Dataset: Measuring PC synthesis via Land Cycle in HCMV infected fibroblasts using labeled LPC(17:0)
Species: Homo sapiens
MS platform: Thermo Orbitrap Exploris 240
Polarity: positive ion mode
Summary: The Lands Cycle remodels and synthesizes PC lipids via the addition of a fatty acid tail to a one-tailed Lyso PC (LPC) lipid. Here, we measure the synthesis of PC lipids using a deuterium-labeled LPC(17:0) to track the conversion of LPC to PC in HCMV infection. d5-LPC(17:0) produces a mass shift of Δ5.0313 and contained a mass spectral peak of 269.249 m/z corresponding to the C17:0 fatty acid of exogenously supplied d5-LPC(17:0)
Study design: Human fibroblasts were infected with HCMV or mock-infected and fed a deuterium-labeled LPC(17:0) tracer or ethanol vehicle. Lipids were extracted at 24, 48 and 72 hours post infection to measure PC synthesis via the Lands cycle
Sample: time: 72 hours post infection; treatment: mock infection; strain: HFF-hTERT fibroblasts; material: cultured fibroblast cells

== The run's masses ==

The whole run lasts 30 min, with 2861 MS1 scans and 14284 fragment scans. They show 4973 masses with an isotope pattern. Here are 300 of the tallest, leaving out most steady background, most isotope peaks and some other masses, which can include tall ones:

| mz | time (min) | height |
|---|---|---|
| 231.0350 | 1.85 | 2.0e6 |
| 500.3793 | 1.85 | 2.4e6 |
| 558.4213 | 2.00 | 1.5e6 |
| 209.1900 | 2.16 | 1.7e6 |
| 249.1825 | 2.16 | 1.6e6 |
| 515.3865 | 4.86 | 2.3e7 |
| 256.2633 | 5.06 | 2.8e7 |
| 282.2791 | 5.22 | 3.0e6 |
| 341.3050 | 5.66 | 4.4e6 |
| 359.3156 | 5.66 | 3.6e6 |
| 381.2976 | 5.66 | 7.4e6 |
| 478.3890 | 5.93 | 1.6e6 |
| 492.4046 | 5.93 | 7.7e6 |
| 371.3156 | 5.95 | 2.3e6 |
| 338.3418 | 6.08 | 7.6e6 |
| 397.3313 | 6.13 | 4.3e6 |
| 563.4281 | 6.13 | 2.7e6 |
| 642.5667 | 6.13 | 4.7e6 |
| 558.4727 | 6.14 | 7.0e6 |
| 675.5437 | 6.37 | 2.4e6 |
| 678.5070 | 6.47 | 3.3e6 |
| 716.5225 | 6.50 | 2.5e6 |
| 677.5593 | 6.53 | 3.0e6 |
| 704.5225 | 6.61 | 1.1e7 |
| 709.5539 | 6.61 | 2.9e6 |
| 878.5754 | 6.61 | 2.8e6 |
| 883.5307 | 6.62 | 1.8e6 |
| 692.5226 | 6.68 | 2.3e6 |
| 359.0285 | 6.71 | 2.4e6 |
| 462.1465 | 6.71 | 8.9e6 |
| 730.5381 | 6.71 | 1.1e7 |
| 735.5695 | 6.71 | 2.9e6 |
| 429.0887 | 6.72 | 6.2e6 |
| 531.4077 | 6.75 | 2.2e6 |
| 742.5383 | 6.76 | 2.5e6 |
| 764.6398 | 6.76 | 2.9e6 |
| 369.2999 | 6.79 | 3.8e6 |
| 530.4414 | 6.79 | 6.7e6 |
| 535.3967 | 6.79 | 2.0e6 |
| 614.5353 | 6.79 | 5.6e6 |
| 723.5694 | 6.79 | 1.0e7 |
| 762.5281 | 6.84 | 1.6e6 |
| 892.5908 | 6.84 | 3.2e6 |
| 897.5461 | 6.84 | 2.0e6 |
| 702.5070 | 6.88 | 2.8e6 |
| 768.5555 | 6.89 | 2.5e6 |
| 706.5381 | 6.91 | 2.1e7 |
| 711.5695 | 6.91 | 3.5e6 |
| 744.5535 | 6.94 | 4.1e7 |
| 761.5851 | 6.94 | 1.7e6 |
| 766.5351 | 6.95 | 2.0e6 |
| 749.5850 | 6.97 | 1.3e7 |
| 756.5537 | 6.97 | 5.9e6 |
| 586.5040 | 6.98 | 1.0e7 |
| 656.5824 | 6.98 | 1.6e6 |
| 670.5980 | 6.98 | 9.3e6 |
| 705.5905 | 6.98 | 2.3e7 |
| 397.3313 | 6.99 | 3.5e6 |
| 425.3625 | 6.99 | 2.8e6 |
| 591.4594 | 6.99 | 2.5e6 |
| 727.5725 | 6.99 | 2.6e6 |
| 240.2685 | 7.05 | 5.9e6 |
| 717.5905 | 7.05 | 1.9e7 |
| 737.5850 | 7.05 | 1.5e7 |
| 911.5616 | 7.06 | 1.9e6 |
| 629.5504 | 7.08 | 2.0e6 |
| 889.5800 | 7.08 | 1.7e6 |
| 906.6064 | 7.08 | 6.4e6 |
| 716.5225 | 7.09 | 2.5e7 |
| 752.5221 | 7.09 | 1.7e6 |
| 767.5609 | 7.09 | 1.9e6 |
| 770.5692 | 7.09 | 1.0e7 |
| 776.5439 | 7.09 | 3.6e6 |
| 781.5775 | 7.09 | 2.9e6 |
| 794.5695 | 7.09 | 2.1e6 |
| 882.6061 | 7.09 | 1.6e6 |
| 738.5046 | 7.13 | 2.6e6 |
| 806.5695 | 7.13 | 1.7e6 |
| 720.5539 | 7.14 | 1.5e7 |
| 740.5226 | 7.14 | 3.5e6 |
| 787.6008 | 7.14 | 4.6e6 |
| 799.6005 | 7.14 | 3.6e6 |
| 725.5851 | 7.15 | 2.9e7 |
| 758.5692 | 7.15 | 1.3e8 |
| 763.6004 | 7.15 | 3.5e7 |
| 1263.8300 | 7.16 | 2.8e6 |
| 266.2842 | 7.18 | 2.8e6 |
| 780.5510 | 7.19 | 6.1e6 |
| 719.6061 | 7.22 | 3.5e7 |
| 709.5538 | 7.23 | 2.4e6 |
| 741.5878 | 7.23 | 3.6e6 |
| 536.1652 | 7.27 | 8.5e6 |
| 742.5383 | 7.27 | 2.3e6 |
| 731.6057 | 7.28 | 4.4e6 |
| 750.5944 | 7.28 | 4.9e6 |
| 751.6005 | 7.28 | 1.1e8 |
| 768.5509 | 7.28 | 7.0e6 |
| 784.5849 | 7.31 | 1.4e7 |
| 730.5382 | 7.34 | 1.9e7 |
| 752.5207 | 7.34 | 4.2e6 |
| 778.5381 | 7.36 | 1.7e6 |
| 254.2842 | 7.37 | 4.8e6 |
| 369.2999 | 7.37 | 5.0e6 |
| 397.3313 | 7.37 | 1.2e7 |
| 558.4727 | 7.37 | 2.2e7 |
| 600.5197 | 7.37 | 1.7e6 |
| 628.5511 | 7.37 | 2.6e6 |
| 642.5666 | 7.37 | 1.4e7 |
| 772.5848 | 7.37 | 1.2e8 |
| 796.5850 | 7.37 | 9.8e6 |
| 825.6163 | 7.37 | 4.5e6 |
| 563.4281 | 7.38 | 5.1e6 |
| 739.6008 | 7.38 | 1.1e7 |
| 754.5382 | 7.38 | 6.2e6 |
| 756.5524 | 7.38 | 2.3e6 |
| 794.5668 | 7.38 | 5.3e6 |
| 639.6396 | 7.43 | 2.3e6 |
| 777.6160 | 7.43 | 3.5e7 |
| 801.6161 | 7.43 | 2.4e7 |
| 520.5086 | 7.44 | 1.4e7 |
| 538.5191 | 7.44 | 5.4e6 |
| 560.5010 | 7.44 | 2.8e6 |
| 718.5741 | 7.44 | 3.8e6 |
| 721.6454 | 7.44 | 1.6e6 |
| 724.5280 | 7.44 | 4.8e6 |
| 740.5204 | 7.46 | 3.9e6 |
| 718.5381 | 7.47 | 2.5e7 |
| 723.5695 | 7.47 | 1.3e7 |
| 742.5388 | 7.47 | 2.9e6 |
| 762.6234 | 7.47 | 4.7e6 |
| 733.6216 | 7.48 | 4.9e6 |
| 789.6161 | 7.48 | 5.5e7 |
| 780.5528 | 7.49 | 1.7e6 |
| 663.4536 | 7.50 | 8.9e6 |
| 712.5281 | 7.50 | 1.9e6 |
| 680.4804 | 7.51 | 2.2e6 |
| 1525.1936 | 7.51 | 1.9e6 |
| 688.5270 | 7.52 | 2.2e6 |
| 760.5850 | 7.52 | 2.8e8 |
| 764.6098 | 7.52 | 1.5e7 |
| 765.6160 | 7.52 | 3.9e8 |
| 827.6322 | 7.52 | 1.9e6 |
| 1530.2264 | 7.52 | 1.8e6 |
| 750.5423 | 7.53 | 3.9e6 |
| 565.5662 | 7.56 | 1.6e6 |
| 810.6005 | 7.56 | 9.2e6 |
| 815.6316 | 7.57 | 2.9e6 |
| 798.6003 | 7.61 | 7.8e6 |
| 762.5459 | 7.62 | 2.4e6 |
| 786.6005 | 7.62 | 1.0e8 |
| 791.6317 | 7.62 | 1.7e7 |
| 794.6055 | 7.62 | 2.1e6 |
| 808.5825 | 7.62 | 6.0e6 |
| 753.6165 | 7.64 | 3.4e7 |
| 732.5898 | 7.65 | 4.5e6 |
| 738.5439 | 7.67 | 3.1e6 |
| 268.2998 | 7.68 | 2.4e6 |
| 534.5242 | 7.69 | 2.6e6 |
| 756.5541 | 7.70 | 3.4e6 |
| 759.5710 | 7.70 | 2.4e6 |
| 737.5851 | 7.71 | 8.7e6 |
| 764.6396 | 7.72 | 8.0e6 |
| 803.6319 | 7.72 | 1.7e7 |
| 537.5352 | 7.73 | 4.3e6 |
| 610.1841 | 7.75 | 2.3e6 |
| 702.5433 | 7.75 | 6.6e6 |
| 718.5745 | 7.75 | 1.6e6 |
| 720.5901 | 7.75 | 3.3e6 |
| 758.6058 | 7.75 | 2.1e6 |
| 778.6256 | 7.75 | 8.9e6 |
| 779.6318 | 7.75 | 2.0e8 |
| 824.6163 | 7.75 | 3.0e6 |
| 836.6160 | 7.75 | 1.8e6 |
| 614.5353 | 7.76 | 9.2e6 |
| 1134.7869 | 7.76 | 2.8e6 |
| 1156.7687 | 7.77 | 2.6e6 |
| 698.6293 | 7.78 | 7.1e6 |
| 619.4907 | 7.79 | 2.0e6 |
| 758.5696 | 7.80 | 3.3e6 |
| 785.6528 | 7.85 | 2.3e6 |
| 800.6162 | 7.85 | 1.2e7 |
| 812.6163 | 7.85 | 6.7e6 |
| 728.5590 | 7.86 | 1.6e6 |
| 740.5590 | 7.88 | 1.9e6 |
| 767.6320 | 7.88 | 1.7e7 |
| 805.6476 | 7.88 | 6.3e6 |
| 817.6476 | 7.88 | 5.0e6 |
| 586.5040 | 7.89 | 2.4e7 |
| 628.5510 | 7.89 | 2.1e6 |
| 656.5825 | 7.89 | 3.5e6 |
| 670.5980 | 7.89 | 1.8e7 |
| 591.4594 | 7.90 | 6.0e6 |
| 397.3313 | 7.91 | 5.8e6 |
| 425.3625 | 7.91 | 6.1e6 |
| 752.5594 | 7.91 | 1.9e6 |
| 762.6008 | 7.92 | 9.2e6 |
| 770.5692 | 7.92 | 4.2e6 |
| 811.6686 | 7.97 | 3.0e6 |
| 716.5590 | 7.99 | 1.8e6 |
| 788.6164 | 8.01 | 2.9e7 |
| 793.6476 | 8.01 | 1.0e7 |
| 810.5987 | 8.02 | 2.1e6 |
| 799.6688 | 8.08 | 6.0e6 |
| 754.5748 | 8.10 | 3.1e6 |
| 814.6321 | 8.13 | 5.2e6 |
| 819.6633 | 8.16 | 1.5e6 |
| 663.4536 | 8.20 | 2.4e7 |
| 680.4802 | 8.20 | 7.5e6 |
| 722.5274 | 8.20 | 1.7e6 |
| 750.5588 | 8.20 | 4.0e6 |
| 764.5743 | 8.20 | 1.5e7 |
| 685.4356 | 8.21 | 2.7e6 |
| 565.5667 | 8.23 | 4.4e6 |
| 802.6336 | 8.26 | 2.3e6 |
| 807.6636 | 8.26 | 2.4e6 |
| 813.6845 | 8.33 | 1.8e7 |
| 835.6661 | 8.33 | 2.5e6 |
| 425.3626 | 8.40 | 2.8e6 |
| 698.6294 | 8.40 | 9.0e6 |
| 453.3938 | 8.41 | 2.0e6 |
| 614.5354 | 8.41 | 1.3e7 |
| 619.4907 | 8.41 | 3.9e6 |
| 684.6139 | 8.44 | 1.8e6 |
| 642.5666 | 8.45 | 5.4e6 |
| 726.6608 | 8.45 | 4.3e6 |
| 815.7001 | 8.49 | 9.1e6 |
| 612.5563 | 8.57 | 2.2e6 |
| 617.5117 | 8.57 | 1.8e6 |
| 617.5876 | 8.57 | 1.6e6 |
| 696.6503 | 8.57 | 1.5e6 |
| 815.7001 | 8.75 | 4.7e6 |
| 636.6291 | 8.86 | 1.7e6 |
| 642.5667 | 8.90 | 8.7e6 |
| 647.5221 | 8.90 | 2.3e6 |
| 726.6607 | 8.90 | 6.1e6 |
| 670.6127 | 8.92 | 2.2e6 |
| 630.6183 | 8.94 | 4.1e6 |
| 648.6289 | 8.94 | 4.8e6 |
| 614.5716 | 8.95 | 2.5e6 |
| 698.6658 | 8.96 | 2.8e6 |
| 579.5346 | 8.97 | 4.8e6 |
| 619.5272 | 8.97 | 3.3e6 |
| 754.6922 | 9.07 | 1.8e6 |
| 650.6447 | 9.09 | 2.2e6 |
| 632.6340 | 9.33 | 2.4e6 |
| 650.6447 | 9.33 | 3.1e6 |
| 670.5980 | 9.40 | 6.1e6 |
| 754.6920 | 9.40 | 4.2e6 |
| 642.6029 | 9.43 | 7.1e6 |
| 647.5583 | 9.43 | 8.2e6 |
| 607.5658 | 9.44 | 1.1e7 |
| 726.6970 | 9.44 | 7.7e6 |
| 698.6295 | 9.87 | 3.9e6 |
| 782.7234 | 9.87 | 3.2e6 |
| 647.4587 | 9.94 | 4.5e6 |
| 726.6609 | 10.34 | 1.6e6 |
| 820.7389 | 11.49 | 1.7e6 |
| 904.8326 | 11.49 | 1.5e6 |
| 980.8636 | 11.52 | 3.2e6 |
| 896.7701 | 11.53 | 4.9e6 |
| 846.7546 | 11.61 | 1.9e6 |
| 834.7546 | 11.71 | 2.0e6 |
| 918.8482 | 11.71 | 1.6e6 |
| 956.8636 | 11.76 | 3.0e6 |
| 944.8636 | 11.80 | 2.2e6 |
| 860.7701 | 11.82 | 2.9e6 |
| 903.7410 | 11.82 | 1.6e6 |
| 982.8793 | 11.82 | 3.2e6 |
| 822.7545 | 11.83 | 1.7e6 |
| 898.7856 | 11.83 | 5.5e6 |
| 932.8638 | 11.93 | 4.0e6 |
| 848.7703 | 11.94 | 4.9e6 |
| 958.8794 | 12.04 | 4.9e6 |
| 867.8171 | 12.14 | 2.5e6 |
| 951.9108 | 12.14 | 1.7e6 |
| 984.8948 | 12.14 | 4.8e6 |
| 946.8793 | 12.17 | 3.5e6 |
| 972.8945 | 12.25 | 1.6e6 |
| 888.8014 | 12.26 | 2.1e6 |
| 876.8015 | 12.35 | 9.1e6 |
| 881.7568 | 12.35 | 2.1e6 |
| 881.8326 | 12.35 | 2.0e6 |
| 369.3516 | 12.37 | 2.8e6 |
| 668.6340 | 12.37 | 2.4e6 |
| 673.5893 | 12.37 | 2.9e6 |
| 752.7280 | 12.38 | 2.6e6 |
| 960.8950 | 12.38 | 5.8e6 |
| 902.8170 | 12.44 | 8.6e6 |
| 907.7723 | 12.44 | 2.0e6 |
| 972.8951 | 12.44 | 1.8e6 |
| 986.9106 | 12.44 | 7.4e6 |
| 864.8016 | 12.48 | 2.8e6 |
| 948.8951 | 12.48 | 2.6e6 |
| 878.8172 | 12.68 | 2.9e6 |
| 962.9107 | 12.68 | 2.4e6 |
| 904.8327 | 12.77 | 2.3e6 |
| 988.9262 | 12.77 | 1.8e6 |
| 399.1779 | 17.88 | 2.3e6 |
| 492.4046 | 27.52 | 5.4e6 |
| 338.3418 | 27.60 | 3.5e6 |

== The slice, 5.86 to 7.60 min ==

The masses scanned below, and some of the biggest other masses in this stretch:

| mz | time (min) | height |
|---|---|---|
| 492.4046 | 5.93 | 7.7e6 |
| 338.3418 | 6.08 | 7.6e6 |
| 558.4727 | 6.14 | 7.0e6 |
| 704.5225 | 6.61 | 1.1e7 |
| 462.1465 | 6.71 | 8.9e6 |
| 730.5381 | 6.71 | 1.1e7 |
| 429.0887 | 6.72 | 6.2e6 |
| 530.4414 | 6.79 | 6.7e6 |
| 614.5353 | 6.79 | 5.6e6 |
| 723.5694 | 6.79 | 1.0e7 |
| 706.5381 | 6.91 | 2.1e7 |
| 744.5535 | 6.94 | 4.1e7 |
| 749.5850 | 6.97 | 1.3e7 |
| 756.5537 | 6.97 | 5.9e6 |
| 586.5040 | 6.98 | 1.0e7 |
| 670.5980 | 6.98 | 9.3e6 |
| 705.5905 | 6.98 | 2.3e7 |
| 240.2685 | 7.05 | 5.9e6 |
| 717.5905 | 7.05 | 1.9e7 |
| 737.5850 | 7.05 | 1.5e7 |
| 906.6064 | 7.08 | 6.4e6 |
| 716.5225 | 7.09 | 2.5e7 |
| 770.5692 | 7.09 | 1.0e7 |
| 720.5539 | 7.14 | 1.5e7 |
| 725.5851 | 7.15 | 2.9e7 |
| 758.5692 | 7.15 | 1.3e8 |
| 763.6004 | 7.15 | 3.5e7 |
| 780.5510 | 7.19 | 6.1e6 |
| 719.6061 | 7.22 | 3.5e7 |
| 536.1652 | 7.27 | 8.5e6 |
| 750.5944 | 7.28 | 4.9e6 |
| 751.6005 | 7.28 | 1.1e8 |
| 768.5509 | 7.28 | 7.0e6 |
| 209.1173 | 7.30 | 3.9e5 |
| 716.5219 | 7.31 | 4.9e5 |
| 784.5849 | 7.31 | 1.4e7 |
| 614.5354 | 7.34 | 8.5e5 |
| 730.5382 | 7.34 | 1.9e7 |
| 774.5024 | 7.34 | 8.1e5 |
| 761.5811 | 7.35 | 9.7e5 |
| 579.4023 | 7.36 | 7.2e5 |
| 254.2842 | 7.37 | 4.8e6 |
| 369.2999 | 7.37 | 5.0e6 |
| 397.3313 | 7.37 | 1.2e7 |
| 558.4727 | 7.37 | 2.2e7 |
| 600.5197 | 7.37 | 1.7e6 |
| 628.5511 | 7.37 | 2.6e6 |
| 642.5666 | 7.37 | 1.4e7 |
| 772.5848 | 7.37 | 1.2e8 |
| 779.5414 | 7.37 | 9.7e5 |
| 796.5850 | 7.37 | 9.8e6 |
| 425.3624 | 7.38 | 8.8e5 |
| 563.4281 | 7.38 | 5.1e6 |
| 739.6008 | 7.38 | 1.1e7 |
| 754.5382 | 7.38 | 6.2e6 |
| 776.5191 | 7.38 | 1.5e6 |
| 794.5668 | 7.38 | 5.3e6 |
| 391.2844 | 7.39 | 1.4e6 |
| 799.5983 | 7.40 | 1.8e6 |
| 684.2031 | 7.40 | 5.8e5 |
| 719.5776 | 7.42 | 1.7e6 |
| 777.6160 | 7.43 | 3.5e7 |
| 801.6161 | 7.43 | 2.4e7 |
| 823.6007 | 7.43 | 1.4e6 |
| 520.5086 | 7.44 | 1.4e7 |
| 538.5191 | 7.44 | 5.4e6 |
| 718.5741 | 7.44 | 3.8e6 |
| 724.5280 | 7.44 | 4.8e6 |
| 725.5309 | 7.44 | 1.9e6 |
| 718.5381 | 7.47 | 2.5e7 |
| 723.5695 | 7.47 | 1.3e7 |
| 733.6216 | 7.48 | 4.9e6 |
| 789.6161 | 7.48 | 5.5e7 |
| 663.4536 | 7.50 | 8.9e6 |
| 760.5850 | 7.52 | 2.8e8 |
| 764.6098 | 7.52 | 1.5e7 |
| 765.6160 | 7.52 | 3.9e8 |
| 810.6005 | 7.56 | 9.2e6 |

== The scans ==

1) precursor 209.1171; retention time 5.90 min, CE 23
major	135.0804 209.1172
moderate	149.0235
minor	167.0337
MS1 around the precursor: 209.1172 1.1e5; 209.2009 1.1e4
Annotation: Ion formula C12H17O3+; adduct and structure open. (p = 0.99).
Peaks: 135.0804 C9H11O+ (loss of C3H6O2); 209.1172 precursor

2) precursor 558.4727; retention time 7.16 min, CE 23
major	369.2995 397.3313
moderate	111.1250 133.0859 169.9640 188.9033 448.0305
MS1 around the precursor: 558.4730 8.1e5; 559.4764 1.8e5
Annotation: Ion formula probably C32H64NO6+.
Peaks: 369.2995 C22H41O4+ (loss of C10H23NO2); 397.3313 C24H45O4+ (loss of C8H19NO2)

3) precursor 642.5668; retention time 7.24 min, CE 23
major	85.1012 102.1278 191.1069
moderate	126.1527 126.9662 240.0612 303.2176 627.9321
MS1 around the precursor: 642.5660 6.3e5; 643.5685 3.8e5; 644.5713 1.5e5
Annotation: Ion formula C38H76NO6+; adduct and structure open. This scan alone may not settle the call. (p = 0.97).
Peaks: 85.1012 C6H13+; 191.1069 C12H15O2+

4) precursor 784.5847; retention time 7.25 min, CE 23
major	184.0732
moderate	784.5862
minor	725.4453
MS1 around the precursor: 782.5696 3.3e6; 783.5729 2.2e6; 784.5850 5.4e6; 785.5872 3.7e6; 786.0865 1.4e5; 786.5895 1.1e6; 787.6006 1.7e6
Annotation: Likely formula C44H82NO8P ([M+H]+, ion C44H83NO8P+). (p = 0.95). Likely class: Glycerophospholipids.
Peaks: 184.0732 C5H15NO4P+; 784.5862 precursor

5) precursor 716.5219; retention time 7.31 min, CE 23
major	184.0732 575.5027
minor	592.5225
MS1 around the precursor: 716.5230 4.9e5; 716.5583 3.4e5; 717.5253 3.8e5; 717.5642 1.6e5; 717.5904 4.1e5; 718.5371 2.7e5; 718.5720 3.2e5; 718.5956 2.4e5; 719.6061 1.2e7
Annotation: Ion formula C39H75NO8P+; adduct and structure open. (p = 1.00).
Peaks: 184.0732 C5H15NO4P+; 575.5027 C37H67O4+ (loss of C2H8NO4P)

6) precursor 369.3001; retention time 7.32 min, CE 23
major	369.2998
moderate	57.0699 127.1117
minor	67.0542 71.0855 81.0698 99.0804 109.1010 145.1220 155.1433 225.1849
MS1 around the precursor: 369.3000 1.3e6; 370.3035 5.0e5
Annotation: Comes out with scan 2, which has this ion among its fragments, so it may be a piece formed before the scan. From this scan alone: Ion formula C22H41O4+; adduct and structure open. (p = 1.00). Likely class: Fatty Acyls. Possibly formed in the source.
Peaks: 57.0699 C4H9+; 81.0698 C6H9+; 99.0804 C6H11O+; 109.1010 C8H13+; 127.1117 C8H15O+; 369.2998 precursor

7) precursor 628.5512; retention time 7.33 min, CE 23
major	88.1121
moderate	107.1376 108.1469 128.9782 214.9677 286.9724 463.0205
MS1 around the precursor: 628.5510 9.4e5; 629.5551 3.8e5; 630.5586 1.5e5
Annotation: Ion formula probably C37H74NO6+. This scan alone may not settle the call. Some main peaks are unassigned, so the spectrum may be mixed.

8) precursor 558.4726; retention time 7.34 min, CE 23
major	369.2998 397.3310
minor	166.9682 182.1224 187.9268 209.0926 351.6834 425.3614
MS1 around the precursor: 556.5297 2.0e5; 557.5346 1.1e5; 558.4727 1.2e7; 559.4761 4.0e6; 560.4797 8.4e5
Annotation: Likely formula C32H60O6 ([M+NH4]+, ion C32H64NO6+). (p = 1.00).
Peaks: 369.2998 C22H41O4+ (loss of C10H23NO2); 397.3310 C24H45O4+ (loss of C8H19NO2); 425.3614 C26H49O4+ (loss of C6H15NO2)

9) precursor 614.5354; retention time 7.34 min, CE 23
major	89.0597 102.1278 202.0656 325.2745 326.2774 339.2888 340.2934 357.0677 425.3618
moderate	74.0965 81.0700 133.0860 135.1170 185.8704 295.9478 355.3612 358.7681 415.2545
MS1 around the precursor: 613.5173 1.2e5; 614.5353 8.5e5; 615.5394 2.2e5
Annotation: Ion formula probably C36H72NO6+.

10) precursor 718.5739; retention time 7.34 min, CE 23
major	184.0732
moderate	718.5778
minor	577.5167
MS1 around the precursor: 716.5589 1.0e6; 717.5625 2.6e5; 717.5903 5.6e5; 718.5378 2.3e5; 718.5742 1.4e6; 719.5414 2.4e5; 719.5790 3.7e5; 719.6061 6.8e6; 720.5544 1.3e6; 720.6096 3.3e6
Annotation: Likely the lipid PC O-32:1 (C40H80NO7P, [M+H]+). (p = 0.87).
Peaks: 184.0732 C5H15NO4P+; 718.5778 precursor

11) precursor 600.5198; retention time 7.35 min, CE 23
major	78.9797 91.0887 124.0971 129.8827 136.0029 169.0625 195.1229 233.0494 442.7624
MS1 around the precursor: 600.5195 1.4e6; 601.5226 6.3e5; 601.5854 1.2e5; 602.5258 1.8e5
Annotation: Ion formula C35H70NO6+; adduct and structure open. This scan alone may not settle the call.

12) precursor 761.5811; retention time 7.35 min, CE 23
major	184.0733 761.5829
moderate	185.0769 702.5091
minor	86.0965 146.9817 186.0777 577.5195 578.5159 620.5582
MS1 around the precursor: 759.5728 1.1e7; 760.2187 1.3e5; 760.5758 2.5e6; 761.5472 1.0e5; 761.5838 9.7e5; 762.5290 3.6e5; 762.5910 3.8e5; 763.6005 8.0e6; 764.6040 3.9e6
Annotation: Ion formula C41H82N2O8P+; adduct and structure open. Another ion of the same compound would help confirm this. (p = 0.93).
Peaks: 184.0733 C5H15NO4P+; 761.5829 precursor

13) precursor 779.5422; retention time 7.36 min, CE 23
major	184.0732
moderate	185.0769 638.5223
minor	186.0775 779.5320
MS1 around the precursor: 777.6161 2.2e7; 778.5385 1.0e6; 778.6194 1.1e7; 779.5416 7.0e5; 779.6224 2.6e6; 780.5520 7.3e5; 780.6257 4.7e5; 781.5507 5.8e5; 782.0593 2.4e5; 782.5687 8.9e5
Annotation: Ion formula C44H77NO8P+; adduct and structure open. What was isolated is the M+1 isotope of that ion. (p = 0.97) The spectrum may be mixed.

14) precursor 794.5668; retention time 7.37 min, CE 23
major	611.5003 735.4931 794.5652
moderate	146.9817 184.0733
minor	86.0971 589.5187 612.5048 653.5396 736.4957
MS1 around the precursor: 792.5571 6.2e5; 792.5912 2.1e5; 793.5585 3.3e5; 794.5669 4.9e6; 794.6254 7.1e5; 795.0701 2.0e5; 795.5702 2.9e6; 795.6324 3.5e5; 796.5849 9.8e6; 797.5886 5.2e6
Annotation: Ion formula probably C43H82NNaO8P+. (p = 0.67).
Peaks: 86.0971 C5H12N+; 146.9817 C2H5NaO4P+; 589.5187 C38H69O4+; 735.4931 C40H73NaO8P+ (loss of C3H9N); 794.5652 precursor

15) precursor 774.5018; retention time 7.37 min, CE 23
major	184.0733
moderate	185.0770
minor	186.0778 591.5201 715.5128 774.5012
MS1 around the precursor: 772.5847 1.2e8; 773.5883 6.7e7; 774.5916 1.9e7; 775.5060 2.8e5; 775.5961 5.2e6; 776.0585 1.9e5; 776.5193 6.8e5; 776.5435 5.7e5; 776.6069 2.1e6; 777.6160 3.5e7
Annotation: Ion formula probably C42H74NNaO8P+. Another ion of the same compound would help confirm this. (p = 0.63) The spectrum may be mixed.

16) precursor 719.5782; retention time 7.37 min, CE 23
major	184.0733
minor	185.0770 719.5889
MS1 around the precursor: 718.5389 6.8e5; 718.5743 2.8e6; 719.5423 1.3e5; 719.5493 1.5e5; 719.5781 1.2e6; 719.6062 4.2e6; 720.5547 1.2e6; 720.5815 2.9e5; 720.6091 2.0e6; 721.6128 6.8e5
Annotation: Likely the lipid PC O-32:1 (C40H80NO7P, [M+H]+). What was isolated is the M+1 isotope of that ion. (p = 0.81) The spectrum may be mixed.

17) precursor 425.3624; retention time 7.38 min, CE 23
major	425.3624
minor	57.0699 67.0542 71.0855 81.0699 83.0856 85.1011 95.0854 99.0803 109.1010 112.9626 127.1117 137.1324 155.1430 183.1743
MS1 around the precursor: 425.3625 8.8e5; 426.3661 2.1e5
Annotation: Ion formula C26H49O4+; adduct and structure open. (p = 1.00).
Peaks: 57.0699 C4H9+; 67.0542 C5H7+; 71.0855 C5H11+; 81.0699 C6H9+; 83.0856 C6H11+; 85.1011 C6H13+; 95.0854 C7H11+; 99.0803 C6H11O+; 109.1010 C8H13+; 127.1117 C8H15O+; 137.1324 C10H17+; 155.1430 C10H19O+; 183.1743 C12H23O+; 425.3624 precursor

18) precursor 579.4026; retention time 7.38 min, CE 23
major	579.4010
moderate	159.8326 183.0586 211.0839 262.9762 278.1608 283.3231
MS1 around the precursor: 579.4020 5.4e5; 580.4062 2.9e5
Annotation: Elutes with scan 8, and together they fit one molecule, C32H60O6, as [M+NH4]+ there and [M+K]+ here. So this ion is probably C32H60KO6+.

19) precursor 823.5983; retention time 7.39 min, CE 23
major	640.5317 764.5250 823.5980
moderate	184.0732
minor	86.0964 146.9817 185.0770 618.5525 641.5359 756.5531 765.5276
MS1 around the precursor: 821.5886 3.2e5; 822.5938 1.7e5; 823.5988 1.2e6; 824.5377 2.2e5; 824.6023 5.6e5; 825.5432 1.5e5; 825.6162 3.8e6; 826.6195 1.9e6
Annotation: Mass differences fit C3H9N to 764.5250. No confident formula. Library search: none.

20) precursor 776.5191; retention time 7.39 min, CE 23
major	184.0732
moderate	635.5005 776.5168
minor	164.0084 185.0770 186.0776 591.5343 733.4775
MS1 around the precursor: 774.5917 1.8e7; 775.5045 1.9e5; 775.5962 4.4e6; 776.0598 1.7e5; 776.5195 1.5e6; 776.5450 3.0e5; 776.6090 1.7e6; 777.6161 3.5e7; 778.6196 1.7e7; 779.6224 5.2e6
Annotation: Ion formula probably C42H76NNaO8P+. (p = 0.82) Likely class: Glycerophospholipids. The spectrum may be mixed.
Peaks: 164.0084 C2H8NNaO4P+; 591.5343 C38H71O4+ (loss of C4H5NNaO4P); 635.5005 C40H68NaO4+ (loss of C2H8NO4P); 733.4775 C40H71NaO8P+ (loss of C2H5N); 776.5168 precursor

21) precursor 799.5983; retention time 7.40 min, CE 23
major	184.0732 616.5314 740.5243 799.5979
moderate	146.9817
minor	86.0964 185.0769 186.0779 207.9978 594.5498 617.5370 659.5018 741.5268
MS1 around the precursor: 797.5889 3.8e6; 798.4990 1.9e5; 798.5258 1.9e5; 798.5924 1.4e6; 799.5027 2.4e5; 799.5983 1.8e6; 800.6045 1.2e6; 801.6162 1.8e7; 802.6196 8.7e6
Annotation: Mass differences fit C3H9N to 740.5243. No confident formula. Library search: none.

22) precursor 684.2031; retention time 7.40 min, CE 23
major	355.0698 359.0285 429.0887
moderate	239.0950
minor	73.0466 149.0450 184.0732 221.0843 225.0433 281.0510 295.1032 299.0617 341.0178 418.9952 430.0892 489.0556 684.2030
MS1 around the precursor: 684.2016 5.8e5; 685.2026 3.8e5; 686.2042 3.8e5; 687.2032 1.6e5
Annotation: Likely siloxane background ion. (p = 0.95)

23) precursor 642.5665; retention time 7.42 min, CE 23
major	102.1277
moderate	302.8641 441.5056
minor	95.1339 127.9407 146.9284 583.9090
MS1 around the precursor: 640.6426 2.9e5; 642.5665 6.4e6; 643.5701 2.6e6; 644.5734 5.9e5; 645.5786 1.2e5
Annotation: Ion formula C38H76NO6+; adduct and structure open. This scan alone may not settle the call. (p = 0.97)

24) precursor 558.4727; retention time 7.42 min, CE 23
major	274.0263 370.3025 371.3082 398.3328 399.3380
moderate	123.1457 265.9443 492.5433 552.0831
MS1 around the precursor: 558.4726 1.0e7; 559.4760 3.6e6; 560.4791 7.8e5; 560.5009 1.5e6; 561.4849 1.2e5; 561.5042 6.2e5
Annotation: Ion formula probably C32H64NO6+. Some main peaks are unassigned, so the spectrum may be mixed.

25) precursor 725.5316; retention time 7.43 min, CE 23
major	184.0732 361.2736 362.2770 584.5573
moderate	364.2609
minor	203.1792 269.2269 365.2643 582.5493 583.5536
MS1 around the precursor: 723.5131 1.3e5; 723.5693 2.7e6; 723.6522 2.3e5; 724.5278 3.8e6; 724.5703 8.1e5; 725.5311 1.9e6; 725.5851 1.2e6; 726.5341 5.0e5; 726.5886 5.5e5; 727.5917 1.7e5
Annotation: Ion formula C41H75NO7P+; adduct and structure open. (p = 0.97) Likely class: Glycerophospholipids. What was isolated is the M+1 isotope of that ion.

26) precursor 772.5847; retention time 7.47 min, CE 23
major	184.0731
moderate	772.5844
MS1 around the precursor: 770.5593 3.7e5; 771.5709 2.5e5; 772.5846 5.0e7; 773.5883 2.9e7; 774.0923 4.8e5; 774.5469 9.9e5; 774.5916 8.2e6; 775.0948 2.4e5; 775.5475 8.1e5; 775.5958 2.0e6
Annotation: Likely formula C43H82NO8P ([M+H]+, ion C43H83NO8P+). This scan alone may not settle the call. (p = 0.81).
Peaks: 184.0731 C5H15NO4P+; 772.5844 precursor

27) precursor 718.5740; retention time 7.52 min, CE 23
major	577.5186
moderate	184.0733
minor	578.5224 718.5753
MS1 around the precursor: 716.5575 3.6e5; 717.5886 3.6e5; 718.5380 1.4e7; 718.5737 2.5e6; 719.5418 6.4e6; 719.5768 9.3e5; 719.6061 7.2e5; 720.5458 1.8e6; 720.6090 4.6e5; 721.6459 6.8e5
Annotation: Likely formula C40H80NO7P ([M+H]+, ion C40H81NO7P+). (p = 0.92) Likely class: Glycerophospholipids. This scan alone may not settle the call. The spectrum may be mixed.
Peaks: 184.0733 C5H15NO4P+; 577.5186 C37H69O4+; 718.5753 precursor

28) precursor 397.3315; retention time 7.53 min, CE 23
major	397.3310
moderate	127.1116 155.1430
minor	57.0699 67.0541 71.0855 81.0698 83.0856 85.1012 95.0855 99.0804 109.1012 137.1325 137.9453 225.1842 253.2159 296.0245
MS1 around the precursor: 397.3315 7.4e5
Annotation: Elutes with scan 8, whose fragments include this mass, so it may be a piece formed before the scan. Going by this scan only: Ion formula C24H45O4+; adduct and structure open. (p = 0.99). Likely class: Fatty Acyls.
Peaks: 57.0699 C4H9+; 67.0541 C5H7+; 71.0855 C5H11+; 81.0698 C6H9+; 83.0856 C6H11+; 85.1012 C6H13+; 95.0855 C7H11+; 99.0804 C6H11O+; 109.1012 C8H13+; 127.1116 C8H15O+; 137.1325 C10H17+; 155.1430 C10H19O+; 225.1842 C14H25O2+ (loss of C10H20O2); 253.2159 C16H29O2+ (loss of C8H16O2); 397.3310 precursor

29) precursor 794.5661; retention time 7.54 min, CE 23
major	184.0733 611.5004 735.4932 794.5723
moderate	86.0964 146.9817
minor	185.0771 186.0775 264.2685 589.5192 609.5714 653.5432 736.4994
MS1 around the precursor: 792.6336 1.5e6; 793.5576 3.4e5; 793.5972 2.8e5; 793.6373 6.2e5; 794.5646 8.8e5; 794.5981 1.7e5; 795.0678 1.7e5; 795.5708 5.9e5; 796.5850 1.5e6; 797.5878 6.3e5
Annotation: Appears at about the same time as scan 26, and together they fit one molecule, C43H82NO8P, as [M+H]+ there and [M+Na]+ here. So this ion is probably C43H82NNaO8P+.
Peaks: 146.9817 C2H5NaO4P+; 589.5192 C38H69O4+; 735.4932 C40H73NaO8P+ (loss of C3H9N); 794.5723 precursor

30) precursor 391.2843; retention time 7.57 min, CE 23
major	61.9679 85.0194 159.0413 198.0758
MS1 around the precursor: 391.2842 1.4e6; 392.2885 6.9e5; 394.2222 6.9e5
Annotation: Ion formula probably C24H39O4+. Some main peaks are unassigned, so the spectrum may be mixed.

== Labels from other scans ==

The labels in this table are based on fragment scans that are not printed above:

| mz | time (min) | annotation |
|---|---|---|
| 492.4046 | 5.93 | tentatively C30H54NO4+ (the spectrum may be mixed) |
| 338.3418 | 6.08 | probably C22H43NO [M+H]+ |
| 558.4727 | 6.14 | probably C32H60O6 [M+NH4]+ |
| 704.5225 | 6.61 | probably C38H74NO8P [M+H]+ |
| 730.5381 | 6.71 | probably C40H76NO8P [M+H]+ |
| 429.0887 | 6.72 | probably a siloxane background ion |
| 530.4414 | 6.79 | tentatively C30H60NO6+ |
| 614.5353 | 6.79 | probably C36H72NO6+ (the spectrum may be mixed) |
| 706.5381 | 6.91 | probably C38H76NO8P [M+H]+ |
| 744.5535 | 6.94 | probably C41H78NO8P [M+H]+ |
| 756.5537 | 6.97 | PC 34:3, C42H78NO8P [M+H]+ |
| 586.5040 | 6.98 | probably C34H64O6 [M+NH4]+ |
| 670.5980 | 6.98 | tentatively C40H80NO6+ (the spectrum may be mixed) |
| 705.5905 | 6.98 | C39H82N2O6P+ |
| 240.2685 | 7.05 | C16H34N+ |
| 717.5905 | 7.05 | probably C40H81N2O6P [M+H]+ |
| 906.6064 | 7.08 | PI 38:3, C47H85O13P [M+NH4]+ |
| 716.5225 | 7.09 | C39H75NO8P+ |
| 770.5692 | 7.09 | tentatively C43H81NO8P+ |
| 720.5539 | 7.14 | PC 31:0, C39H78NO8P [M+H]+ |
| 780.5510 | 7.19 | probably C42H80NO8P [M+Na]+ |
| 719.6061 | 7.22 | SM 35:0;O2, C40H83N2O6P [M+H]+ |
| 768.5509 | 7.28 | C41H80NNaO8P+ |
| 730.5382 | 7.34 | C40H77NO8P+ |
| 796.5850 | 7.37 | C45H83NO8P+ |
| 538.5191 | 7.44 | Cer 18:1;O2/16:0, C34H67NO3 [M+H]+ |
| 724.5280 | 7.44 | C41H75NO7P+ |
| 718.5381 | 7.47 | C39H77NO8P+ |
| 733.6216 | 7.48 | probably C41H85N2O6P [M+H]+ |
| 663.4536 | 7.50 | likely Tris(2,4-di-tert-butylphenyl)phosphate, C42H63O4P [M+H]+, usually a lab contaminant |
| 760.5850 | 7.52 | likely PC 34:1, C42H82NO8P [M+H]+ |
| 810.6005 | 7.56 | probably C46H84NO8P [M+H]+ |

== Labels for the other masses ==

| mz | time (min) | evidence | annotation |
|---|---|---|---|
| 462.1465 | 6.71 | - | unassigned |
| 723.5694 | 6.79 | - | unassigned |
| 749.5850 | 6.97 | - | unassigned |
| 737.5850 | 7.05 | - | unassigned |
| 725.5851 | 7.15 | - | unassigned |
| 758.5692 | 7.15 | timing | probably [M+H]+ of the molecule that gives 780.5510 (C42H80NO8P) |
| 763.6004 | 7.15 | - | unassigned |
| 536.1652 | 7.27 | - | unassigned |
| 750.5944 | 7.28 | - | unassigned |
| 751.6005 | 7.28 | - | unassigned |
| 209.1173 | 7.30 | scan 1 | C12H17O3+ |
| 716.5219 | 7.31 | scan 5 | C39H75NO8P+ |
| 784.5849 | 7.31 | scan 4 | probably C44H82NO8P [M+H]+ |
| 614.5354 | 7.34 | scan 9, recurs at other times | tentatively C36H72NO6+ (perhaps background, or a peak's tail) |
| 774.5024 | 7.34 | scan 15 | tentatively C42H74NNaO8P+ (the spectrum may be mixed) |
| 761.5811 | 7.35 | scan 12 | probably C41H82N2O8P+ |
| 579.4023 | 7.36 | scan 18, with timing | probably [M+K]+ of the molecule that gives 558.4727 (C32H60O6) |
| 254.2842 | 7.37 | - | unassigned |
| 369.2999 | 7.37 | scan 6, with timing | C22H41O4+, probably an in-source fragment of the molecule that gives 558.4727 (C32H60O6) |
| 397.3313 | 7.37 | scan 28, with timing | C24H45O4+, probably an in-source fragment of the molecule that gives 558.4727 (C32H60O6) |
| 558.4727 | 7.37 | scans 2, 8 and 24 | probably C32H60O6 [M+NH4]+ |
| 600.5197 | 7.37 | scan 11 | probably C35H70NO6+ |
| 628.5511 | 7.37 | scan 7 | tentatively C37H74NO6+ (the spectrum may be mixed) |
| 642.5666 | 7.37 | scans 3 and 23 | probably C38H76NO6+ |
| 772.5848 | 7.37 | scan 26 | probably C43H82NO8P [M+H]+ |
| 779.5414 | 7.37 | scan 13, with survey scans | probably an isotope peak of 778.5381 |
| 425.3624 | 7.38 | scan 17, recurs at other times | C26H49O4+ (perhaps background, or a peak's tail) |
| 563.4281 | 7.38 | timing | probably [M+Na]+ of the molecule that gives 558.4727 (C32H60O6) |
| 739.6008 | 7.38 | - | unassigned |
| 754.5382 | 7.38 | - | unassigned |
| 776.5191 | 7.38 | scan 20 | tentatively C42H76NNaO8P+ (the spectrum may be mixed) |
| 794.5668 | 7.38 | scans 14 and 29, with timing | probably [M+Na]+ of the molecule that gives 772.5848 (C43H82NO8P) |
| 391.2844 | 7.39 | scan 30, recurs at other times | tentatively C24H39O4+ (the spectrum may be mixed) (perhaps background, or a peak's tail) |
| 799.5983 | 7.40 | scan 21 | unassigned |
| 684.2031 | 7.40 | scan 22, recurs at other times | probably a siloxane background ion (perhaps background, or a peak's tail) |
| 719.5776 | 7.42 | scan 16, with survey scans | probably an isotope peak of 718.5741 |
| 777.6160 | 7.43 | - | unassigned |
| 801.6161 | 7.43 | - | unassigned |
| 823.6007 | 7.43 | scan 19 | unassigned |
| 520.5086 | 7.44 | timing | probably [M+H-H2O]+ of the molecule that gives 538.5191 (Cer 18:1;O2/16:0) |
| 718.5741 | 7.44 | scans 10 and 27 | likely PC O-32:1, C40H80NO7P [M+H]+ |
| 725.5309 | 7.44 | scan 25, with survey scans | probably an isotope peak of 724.5280 |
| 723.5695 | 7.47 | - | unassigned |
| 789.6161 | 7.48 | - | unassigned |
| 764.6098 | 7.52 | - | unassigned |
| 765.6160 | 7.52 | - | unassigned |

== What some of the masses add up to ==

- At 7.19 min, 2 masses probably come from one molecule, C42H80NO8P: 780.5510 [M+Na]+ and 758.5692 [M+H]+.
- At 7.37 min, 2 masses probably come from one molecule, C43H82NO8P: 772.5848 [M+H]+ and 794.5668 [M+Na]+.
- At 7.37 min, 5 masses probably come from one molecule, C32H60O6: 558.4727 [M+NH4]+, 563.4281 [M+Na]+, 579.4023 [M+K]+, 369.2999 fragment and 397.3313 fragment.
- At 7.44 min, 2 masses probably come from one molecule, Cer 18:1;O2/16:0 (C34H67NO3): 538.5191 [M+H]+ and 520.5086 [M+H-H2O]+.